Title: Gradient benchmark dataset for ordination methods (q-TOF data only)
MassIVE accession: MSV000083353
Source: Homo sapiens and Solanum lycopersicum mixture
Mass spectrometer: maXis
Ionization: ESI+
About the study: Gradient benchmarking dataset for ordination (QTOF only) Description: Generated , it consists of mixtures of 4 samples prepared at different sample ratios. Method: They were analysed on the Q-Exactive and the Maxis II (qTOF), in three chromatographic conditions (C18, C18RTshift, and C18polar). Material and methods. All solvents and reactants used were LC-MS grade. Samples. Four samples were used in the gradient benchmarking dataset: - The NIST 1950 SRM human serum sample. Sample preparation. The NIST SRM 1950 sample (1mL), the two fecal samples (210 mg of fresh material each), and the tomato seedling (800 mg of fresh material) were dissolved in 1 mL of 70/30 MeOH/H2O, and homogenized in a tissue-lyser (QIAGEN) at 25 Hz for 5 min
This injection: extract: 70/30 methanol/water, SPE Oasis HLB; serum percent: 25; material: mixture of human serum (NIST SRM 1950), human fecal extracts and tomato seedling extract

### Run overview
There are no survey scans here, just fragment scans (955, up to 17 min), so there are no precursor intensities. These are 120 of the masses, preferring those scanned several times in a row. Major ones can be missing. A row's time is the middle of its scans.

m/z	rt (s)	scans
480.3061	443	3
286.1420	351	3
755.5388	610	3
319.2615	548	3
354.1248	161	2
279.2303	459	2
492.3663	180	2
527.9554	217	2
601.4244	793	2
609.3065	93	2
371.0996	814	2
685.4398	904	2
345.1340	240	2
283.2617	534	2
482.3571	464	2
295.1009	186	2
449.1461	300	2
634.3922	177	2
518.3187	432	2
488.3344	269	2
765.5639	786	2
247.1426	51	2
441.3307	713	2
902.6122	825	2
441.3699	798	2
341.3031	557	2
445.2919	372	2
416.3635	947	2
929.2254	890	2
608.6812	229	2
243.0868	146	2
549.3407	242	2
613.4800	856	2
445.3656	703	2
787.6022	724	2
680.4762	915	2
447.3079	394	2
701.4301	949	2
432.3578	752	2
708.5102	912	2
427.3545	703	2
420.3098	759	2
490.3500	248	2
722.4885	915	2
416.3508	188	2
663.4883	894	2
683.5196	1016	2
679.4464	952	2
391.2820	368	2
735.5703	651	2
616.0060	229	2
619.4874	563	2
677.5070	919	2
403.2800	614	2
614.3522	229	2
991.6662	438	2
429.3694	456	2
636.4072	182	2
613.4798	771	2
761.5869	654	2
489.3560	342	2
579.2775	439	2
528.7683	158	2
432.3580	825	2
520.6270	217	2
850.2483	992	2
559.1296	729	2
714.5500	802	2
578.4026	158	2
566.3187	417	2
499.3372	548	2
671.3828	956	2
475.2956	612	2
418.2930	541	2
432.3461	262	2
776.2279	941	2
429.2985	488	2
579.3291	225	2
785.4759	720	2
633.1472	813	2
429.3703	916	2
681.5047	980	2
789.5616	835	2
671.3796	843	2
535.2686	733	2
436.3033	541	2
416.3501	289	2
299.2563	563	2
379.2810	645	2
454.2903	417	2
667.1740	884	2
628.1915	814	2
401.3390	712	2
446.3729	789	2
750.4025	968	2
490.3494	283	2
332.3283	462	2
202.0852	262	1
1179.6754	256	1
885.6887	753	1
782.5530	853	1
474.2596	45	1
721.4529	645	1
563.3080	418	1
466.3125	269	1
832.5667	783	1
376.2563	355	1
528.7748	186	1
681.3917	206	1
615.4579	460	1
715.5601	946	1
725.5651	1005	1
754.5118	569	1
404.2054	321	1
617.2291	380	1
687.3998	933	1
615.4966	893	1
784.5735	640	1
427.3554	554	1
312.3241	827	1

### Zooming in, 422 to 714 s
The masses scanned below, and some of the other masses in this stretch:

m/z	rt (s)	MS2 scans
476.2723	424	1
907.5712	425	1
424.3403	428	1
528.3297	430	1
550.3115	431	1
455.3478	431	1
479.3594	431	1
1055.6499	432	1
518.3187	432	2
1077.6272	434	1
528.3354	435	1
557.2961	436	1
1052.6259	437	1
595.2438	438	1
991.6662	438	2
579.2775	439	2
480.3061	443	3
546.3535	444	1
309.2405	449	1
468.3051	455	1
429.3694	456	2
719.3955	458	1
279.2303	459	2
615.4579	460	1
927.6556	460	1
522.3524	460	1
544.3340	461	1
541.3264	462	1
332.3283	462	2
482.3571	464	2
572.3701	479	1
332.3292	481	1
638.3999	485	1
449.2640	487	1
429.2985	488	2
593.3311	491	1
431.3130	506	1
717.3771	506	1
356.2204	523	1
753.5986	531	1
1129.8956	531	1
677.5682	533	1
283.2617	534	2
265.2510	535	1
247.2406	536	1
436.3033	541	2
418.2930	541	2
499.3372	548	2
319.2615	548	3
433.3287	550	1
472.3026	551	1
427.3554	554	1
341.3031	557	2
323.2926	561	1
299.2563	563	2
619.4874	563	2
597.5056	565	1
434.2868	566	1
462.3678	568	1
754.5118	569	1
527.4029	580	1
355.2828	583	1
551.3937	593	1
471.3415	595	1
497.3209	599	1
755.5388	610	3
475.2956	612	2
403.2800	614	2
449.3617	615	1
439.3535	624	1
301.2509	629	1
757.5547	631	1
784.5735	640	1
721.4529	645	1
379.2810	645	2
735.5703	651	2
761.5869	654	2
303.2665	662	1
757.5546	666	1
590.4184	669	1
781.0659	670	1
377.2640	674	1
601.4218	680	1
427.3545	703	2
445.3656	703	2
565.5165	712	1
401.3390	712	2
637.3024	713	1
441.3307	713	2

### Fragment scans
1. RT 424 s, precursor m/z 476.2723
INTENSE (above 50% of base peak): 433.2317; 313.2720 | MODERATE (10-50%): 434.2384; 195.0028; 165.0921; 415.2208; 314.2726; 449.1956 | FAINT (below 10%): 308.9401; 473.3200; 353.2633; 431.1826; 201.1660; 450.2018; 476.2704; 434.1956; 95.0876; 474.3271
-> A weak lead: LPE 16:0, C21H44NO7P, [M+Na]+.
Fragment ions: 476.2704 precursor; 433.2317 C19H39NaO7P+; 415.2208 C19H37NaO6P+; 195.0028 C3H9NaO6P+

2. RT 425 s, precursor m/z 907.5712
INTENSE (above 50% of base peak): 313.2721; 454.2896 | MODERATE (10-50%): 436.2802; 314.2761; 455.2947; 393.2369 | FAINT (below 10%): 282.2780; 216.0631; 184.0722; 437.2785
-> Comes out with scan 1, and together they fit one molecule, C21H44NO7P, as [M+Na]+ there and [2M+H]+ here. The ion is then C42H89N2O14P2+.
Fragment ions: 436.2802 C21H43NO6P+; 393.2369 C21H33N2O5+; 313.2721 C19H37O3+; 282.2780 C18H36NO+; 216.0631 C5H15NO6P+; 184.0722 C5H15NO4P+

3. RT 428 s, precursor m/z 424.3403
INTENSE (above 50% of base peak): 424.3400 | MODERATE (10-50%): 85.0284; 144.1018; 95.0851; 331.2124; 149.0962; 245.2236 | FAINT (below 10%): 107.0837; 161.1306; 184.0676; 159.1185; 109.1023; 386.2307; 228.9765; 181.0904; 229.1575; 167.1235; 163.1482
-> The ion is C25H46NO4+.

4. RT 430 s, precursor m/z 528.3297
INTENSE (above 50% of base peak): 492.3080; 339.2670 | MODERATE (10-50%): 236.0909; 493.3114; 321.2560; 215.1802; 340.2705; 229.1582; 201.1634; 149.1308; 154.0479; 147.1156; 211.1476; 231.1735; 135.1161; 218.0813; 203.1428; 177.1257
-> Ion C31H46NO6+, likely [M+H]+ of C31H45NO6; structure open. Likely class: Steroids and steroid derivatives.
Fragment ions: 339.2670 C24H35O+; 321.2560 C24H33+; 236.0909 C12H14NO4+; 231.1735 C16H23O+; 229.1582 C16H21O+; 218.0813 C12H12NO3+; 211.1476 C16H19+; 203.1428 C14H19O+; 201.1634 C15H21+; 135.1161 C10H15+
Ranked candidates for C31H45NO6 [M+H]+: 0.18 CC(CCC(=O)Nc1ccc(O)c(C(=O)O)c1)C1CCC2C3CCC4CC(O)CCC4(C)C3CC(O)C12C (in silico); 0.06 CC(CCC(=O)Nc1ccc(O)c(C(=O)O)c1)C1CCC2C3C(O)CC4CC(O)CCC4(C)C3CCC12C; 0.76 not listed

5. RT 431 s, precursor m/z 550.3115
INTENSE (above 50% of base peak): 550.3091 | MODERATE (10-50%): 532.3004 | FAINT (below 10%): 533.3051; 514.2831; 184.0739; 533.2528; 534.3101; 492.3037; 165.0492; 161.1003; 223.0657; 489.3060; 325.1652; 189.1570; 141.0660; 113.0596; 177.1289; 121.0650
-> Elutes with scan 4, and the two masses fit one molecule, C31H45NO6, as [M+H]+ there and [M+Na]+ here. From this scan alone: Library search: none. No confident formula. Low-mass fragments fit 141.0660 C6H9N2O2+, 121.0650 C8H9O+, 113.0596 C6H9O2+.

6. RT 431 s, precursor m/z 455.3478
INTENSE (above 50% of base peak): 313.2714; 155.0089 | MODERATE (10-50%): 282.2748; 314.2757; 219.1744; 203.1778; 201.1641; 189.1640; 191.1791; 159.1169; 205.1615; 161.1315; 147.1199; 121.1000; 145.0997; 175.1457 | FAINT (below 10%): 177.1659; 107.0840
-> The ion is C30H47O3+. A better scan would help confirm this.

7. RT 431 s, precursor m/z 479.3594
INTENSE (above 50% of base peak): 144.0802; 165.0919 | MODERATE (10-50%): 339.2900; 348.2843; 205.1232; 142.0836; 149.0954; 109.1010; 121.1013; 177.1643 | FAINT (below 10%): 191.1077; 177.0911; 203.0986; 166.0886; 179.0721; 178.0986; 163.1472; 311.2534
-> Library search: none. No confident formula. Low-mass fragments fit 144.0802 C10H10N+, 121.1013 C9H13+, 109.1010 C8H13+.

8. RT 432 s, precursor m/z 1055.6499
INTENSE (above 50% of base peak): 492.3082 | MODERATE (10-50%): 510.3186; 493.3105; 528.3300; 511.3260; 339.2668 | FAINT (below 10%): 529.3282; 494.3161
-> Elutes with scan 4, and the two masses fit one molecule, C31H45NO6, as [M+H]+ there and [2M+H]+ here. That would make the ion C62H91N2O12+.
Fragment ions: 511.3260 C28H47O8+; 510.3186 C28H46O8+•; 339.2668 C24H35O+

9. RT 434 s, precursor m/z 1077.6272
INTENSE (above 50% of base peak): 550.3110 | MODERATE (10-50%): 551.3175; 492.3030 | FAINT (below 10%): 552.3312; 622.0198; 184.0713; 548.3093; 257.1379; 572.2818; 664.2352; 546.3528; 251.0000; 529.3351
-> Tentative composition C62H90N2NaO12+. A better scan would help confirm this. Much of the strong signal is not assigned to this ion.

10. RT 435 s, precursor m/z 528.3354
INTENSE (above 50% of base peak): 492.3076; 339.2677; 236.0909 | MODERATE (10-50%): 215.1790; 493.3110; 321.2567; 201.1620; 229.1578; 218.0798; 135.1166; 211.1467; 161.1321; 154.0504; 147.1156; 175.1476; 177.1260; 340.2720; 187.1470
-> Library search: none. No confident formula. Low-mass fragments fit 161.1321 C12H17+, 135.1166 C10H15+.

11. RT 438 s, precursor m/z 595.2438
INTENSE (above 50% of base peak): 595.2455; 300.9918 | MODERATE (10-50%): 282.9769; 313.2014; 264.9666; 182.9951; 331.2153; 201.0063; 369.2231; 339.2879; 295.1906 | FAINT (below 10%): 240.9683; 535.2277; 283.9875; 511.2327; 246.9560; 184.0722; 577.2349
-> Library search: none. No confident formula. Losses from the precursor: H2O to 577.2349.

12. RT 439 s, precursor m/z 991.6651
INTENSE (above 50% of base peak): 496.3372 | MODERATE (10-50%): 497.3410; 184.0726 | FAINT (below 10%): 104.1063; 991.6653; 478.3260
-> The ion is C48H101N2O14P2+. Likely class: Glycerophospholipids.
Fragment ions: 991.6653 precursor; 184.0726 C5H15NO4P+; 104.1063 C5H14NO+

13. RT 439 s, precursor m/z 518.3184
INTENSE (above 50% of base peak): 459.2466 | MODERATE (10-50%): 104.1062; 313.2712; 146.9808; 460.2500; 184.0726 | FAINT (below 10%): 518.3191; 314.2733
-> Lipid LPC 16:0 (C24H50NO7P, [M+Na]+); chains and positions are not fixed.
Fragment ions: 518.3191 precursor; 459.2466 C21H41NaO7P+; 146.9808 C2H5NaO4P+; 104.1062 C5H14NO+

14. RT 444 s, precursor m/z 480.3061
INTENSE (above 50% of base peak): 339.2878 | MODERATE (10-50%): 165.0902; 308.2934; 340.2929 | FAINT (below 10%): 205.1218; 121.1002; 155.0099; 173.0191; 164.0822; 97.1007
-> Fragments are those of a lysophosphatidylethanolamine. Mass fits LPE 18:1, C23H46NO7P, as [M+H]+. Double-bond position and branching are not determined.
Fragment ions: 339.2878 C21H39O3+; 308.2934 C20H38NO+; 205.1218 C13H17O2+; 165.0902 C10H13O2+; 155.0099 C3H8O5P+; 121.1002 C9H13+; 97.1007 C7H13+

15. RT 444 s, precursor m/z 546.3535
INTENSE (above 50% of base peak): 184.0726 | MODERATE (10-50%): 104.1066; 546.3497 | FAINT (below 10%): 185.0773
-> lysophosphatidylcholine; LPC 20:3; C28H52NO7P; [M+H]+.
Fragment ions: 546.3497 precursor; 184.0726 C5H15NO4P+; 104.1066 C5H14NO+

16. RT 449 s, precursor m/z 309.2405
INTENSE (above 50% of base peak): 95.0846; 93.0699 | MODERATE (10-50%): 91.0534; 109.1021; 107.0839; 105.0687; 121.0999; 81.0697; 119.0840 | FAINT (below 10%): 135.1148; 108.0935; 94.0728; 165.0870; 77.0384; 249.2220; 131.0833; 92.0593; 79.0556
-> The ion is C19H33O3+. This ion alone may not settle the call.
Fragment ions: 105.0687 C8H9+; 95.0846 C7H11+; 93.0699 C7H9+; 91.0534 C7H7+; 81.0697 C6H9+; 77.0384 C6H5+

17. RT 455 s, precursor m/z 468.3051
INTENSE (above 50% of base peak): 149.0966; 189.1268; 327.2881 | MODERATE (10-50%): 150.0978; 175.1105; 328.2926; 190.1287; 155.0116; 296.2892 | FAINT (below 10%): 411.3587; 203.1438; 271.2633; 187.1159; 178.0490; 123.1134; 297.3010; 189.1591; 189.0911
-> Lipid: LPE 17:0 (C22H46NO7P, [M+H]+). Branching and the place of the chain on the backbone are not determined.
Fragment ions: 327.2881 C20H39O3+; 271.2633 C17H35O2+; 189.1268 C13H17O+; 189.0911 C12H13O2+; 178.0490 C9H8NO3+; 149.0966 C10H13O+

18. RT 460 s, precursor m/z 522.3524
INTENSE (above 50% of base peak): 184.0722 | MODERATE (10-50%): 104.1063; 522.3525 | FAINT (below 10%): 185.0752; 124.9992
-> Level 3: LPC 18:1 | C26H52NO7P | [M+H]+.
Fragment ions: 522.3525 precursor; 184.0722 C5H15NO4P+; 124.9992 C2H6O4P+; 104.1063 C5H14NO+

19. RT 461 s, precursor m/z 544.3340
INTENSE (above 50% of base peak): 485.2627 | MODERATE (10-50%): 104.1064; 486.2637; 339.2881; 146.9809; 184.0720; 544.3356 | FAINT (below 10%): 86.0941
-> Appears at about the same time as scan 18, and the two masses fit one molecule, C26H52NO7P, as [M+H]+ there and [M+Na]+ here. Tentative: LPC 18:1 (C26H52NO7P, [M+Na]+). Belongs to lysophosphatidylcholine.
Fragment ions: 544.3356 precursor; 485.2627 C23H43NaO7P+; 339.2881 C21H39O3+; 146.9809 C2H5NaO4P+; 104.1064 C5H14NO+

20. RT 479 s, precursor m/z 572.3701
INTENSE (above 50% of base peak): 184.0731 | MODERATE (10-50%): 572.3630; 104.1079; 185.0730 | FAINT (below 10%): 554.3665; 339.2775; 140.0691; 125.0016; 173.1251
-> Fragments are those of a lysophosphatidylcholine. Mass fits LPC 22:4, C30H54NO7P, as [M+H]+.
Fragment ions: 184.0731 C5H15NO4P+

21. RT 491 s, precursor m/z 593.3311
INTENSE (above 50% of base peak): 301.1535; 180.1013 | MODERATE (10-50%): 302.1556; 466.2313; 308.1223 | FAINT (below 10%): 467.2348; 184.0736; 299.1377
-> Ion C33H45N4O6+, likely [M+H]+ of C33H44N4O6; structure open. Likely class: Tetrapyrroles and derivatives.
Fragment ions: 466.2313 C26H32N3O5+; 301.1535 C17H21N2O3+; 299.1377 C17H19N2O3+; 180.1013 C10H14NO2+

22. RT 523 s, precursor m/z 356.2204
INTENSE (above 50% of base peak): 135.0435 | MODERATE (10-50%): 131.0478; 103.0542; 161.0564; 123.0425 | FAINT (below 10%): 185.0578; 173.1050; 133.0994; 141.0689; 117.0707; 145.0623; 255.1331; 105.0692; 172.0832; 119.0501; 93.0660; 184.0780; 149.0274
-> The ion is C22H30NO3+. Likely class: Benzodioxoles.
Fragment ions: 141.0689 C11H9+; 135.0435 C8H7O2+; 105.0692 C8H9+; 103.0542 C8H7+

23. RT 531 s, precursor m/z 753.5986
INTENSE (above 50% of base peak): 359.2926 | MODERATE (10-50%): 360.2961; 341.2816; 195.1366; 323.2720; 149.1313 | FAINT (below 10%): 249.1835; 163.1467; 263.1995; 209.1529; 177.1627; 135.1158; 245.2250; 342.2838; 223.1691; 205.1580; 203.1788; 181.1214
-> The ion is C48H81O6+. Likely class: Steroids and steroid derivatives.
Fragment ions: 359.2926 C24H39O2+; 323.2720 C24H35+; 263.1995 C17H27O2+; 223.1691 C14H23O2+; 209.1529 C13H21O2+; 205.1580 C14H21O+; 203.1788 C15H23+; 181.1214 C11H17O2+; 177.1627 C13H21+; 149.1313 C11H17+; 135.1158 C10H15+

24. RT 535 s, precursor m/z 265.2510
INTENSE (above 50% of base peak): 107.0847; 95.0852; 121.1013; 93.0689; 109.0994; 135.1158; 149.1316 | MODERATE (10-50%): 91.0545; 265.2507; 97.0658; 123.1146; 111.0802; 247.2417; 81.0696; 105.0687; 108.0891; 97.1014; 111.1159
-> The ion is C18H33O+.
Fragment ions: 265.2507 precursor; 247.2417 C18H31+; 149.1316 C11H17+; 135.1158 C10H15+; 121.1013 C9H13+; 111.1159 C8H15+; 111.0802 C7H11O+; 107.0847 C8H11+; 105.0687 C8H9+; 97.1014 C7H13+; 95.0852 C7H11+; 93.0689 C7H9+; 91.0545 C7H7+; 81.0696 C6H9+

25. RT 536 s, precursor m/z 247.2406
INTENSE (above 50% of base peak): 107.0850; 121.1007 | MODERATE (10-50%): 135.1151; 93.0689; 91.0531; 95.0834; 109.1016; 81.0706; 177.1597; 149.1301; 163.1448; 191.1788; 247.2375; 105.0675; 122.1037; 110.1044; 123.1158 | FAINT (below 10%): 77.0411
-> The ion is C18H31+. This ion alone may not settle the call.
Fragment ions: 191.1788 C14H23+; 123.1158 C9H15+; 121.1007 C9H13+; 109.1016 C8H13+; 107.0850 C8H11+; 93.0689 C7H9+; 91.0531 C7H7+; 81.0706 C6H9+

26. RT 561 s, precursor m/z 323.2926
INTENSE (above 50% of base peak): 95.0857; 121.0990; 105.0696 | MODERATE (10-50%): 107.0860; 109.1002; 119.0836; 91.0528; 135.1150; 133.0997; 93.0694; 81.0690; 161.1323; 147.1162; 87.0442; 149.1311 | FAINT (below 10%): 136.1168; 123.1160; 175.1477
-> The ion is C21H39O2+. This ion alone may not settle the call.
Fragment ions: 175.1477 C13H19+; 161.1323 C12H17+; 147.1162 C11H15+; 123.1160 C9H15+; 109.1002 C8H13+; 107.0860 C8H11+; 105.0696 C8H9+; 95.0857 C7H11+; 93.0694 C7H9+; 87.0442 C4H7O2+; 81.0690 C6H9+

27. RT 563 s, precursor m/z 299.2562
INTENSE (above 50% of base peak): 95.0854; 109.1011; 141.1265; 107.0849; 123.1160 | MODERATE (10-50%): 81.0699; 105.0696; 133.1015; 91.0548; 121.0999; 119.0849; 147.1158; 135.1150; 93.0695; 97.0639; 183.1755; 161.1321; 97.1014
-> Ion C18H35O3+, likely [M+H]+ of C18H34O3; structure open. Likely class: Fatty Acyls.
Fragment ions: 161.1321 C12H17+; 147.1158 C11H15+; 141.1265 C9H17O+; 133.1015 C10H13+; 123.1160 C9H15+; 119.0849 C9H11+; 109.1011 C8H13+; 107.0849 C8H11+; 105.0696 C8H9+; 97.1014 C7H13+; 97.0639 C6H9O+; 95.0854 C7H11+; 93.0695 C7H9+; 91.0548 C7H7+; 81.0699 C6H9+
Ranked candidates for C18H34O3 [M+H]+: 0.61 10-Oxooctadecanoic acid, CCCCCCCCC(=O)CCCCCCCCC(=O)O; 0.39 not listed

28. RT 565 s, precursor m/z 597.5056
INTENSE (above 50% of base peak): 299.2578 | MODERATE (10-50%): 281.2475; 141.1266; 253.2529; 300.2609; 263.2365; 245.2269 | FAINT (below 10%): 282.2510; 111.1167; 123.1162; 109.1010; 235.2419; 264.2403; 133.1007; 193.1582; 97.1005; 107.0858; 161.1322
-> Elutes with scan 27, and together they fit one molecule, C18H34O3, as [M+H]+ there and [2M+H]+ here. So this ion is probably C36H69O6+.
Fragment ions: 299.2578 C18H35O3+; 281.2475 C18H33O2+; 263.2365 C18H31O+; 253.2529 C17H33O+; 245.2269 C18H29+; 235.2419 C17H31+; 193.1582 C13H21O+; 161.1322 C12H17+; 141.1266 C9H17O+; 133.1007 C10H13+; 123.1162 C9H15+; 111.1167 C8H15+; 109.1010 C8H13+; 107.0858 C8H11+; 97.1005 C7H13+

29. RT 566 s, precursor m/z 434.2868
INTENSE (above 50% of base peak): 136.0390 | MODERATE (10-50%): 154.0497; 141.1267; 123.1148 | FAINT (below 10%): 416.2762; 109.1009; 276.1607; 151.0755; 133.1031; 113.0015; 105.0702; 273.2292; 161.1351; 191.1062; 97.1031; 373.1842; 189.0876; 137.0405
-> Ion C25H40NO5+, likely [M+H]+ of C25H39NO5; structure open. Likely class: Benzene and substituted derivatives.
Fragment ions: 191.1062 C12H15O2+; 154.0497 C7H8NO3+; 151.0755 C9H11O2+; 141.1267 C9H17O+; 136.0390 C7H6NO2+; 109.1009 C8H13+; 105.0702 C8H9+

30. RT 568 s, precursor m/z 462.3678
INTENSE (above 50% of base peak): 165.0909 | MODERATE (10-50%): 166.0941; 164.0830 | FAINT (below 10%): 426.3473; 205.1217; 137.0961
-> Formula only (level 4): ion C25H53NO4P+; adduct uncertain.
Fragment ions: 137.0961 C9H13O+

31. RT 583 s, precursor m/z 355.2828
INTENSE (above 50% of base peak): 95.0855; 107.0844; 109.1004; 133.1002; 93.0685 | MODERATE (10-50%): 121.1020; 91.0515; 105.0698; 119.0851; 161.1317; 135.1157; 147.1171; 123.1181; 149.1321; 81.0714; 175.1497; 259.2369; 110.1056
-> The ion is C21H39O4+. This ion alone may not settle the call.
Fragment ions: 161.1317 C12H17+; 149.1321 C11H17+; 147.1171 C11H15+; 135.1157 C10H15+; 133.1002 C10H13+; 119.0851 C9H11+; 109.1004 C8H13+; 107.0844 C8H11+; 105.0698 C8H9+; 95.0855 C7H11+

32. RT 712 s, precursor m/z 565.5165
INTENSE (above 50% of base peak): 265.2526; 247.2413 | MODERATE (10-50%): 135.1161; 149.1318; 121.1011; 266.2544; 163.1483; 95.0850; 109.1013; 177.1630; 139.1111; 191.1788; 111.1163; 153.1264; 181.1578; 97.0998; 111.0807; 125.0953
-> The ion is C36H69O4+. Likely class: Fatty Acyls.
Fragment ions: 265.2526 C18H33O+; 247.2413 C18H31+; 191.1788 C14H23+; 181.1578 C12H21O+; 177.1630 C13H21+; 163.1483 C12H19+; 153.1264 C10H17O+; 149.1318 C11H17+; 139.1111 C9H15O+; 135.1161 C10H15+; 125.0953 C8H13O+; 121.1011 C9H13+; 111.1163 C8H15+; 111.0807 C7H11O+; 109.1013 C8H13+; 95.0850 C7H11+

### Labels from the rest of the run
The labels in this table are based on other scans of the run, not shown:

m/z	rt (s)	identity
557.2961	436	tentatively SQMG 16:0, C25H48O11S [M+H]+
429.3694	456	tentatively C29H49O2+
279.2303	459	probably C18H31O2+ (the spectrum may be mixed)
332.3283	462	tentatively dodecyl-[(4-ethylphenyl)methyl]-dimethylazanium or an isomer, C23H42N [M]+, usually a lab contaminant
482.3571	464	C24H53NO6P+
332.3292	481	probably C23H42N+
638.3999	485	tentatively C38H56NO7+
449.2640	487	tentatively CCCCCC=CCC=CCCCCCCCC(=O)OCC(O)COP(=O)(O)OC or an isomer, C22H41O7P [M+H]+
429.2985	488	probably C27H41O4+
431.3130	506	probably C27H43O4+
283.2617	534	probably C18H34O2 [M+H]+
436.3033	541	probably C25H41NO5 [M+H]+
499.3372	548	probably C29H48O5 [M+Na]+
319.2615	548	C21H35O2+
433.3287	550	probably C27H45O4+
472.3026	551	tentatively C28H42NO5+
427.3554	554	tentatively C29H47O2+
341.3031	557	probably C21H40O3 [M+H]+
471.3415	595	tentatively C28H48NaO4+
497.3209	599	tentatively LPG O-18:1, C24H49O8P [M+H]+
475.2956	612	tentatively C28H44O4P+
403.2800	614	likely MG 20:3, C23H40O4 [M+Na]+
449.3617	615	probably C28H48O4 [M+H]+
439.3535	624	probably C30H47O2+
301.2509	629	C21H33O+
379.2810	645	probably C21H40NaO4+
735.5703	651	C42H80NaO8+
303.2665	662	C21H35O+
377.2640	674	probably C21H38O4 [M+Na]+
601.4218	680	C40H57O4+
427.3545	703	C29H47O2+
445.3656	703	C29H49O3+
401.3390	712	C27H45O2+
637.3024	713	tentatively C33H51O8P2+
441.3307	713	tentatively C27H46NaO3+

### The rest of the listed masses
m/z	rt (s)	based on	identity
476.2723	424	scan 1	tentatively LPE 16:0, C21H44NO7P [M+Na]+
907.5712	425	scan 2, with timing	probably [2M+H]+ of the molecule that gives 476.2723 (tentatively LPE 16:0)
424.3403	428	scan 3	probably C25H46NO4+
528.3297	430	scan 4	probably C31H45NO6 [M+H]+
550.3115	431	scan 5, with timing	probably [M+Na]+ of the molecule that gives 528.3297 (C31H45NO6)
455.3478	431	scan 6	probably C30H47O3+
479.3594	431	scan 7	unlabelled
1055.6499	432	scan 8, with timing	probably [2M+H]+ of the molecule that gives 528.3297 (C31H45NO6)
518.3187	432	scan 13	LPC 16:0, C24H50NO7P [M+Na]+
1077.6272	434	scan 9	tentatively C62H90N2NaO12+ (the spectrum may be mixed)
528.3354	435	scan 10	unlabelled
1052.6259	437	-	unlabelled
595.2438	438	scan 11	unlabelled
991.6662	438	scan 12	C48H101N2O14P2+
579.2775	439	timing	probably [M+Na]+ of the molecule that gives 557.2961 (tentatively SQMG 16:0)
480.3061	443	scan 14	LPE 18:1, C23H46NO7P [M+H]+
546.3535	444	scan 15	LPC 20:3, C28H52NO7P [M+H]+
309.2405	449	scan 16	probably C19H33O3+
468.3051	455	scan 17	LPE 17:0, C22H46NO7P [M+H]+
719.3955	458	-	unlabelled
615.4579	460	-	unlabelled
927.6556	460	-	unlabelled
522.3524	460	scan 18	LPC 18:1, C26H52NO7P [M+H]+
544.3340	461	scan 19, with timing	probably [M+Na]+ of the molecule that gives 522.3524 (LPC 18:1)
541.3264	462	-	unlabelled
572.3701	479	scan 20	LPC 22:4, C30H54NO7P [M+H]+
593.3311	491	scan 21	probably C33H44N4O6 [M+H]+
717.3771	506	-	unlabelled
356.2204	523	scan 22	C22H30NO3+
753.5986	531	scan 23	C48H81O6+
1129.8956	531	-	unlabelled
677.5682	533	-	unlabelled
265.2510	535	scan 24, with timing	probably [M+H-H2O]+ of the molecule that gives 283.2617 (C18H34O2)
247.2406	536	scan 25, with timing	probably [M+H-2H2O]+ of the molecule that gives 283.2617 (C18H34O2)
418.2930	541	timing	probably [M+H-H2O]+ of the molecule that gives 436.3033 (C25H41NO5)
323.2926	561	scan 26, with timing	probably [M+H-H2O]+ of the molecule that gives 341.3031 (C21H40O3)
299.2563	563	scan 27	probably C18H34O3 [M+H]+
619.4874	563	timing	probably [2M+Na]+ of the molecule that gives 299.2563 (C18H34O3)
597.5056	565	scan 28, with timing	probably [2M+H]+ of the molecule that gives 299.2563 (C18H34O3)
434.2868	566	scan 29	probably C25H39NO5 [M+H]+
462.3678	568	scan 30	C25H53NO4P+
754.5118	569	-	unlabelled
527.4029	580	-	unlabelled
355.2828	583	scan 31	probably C21H39O4+
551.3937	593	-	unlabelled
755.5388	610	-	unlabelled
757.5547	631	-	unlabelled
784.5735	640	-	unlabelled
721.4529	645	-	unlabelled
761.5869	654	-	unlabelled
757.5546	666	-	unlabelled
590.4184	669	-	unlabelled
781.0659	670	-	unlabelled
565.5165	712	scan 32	C36H69O4+

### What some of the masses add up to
- At 424 s, 2 masses probably come from one molecule, tentatively LPE 16:0 (C21H44NO7P): 476.2723 [M+Na]+ and 907.5712 [2M+H]+.
- At 430 s, 3 masses probably come from one molecule, C31H45NO6: 528.3297 [M+H]+, 550.3115 [M+Na]+ and 1055.6499 [2M+H]+.
- At 436 s, 2 masses probably come from one molecule, tentatively SQMG 16:0 (C25H48O11S): 557.2961 [M+H]+ and 579.2775 [M+Na]+.
- At 460 s, 2 masses probably come from one molecule, LPC 18:1 (C26H52NO7P): 522.3524 [M+H]+ and 544.3340 [M+Na]+.
- At 534 s, 3 masses probably come from one molecule, C18H34O2: 283.2617 [M+H]+, 265.2510 [M+H-H2O]+ and 247.2406 [M+H-2H2O]+.
- At 541 s, 2 masses probably come from one molecule, C25H41NO5: 436.3033 [M+H]+ and 418.2930 [M+H-H2O]+.
- At 557 s, 2 masses probably come from one molecule, C21H40O3: 341.3031 [M+H]+ and 323.2926 [M+H-H2O]+.
- At 563 s, 3 masses probably come from one molecule, C18H34O3: 299.2563 [M+H]+, 597.5056 [2M+H]+ and 619.4874 [2M+Na]+.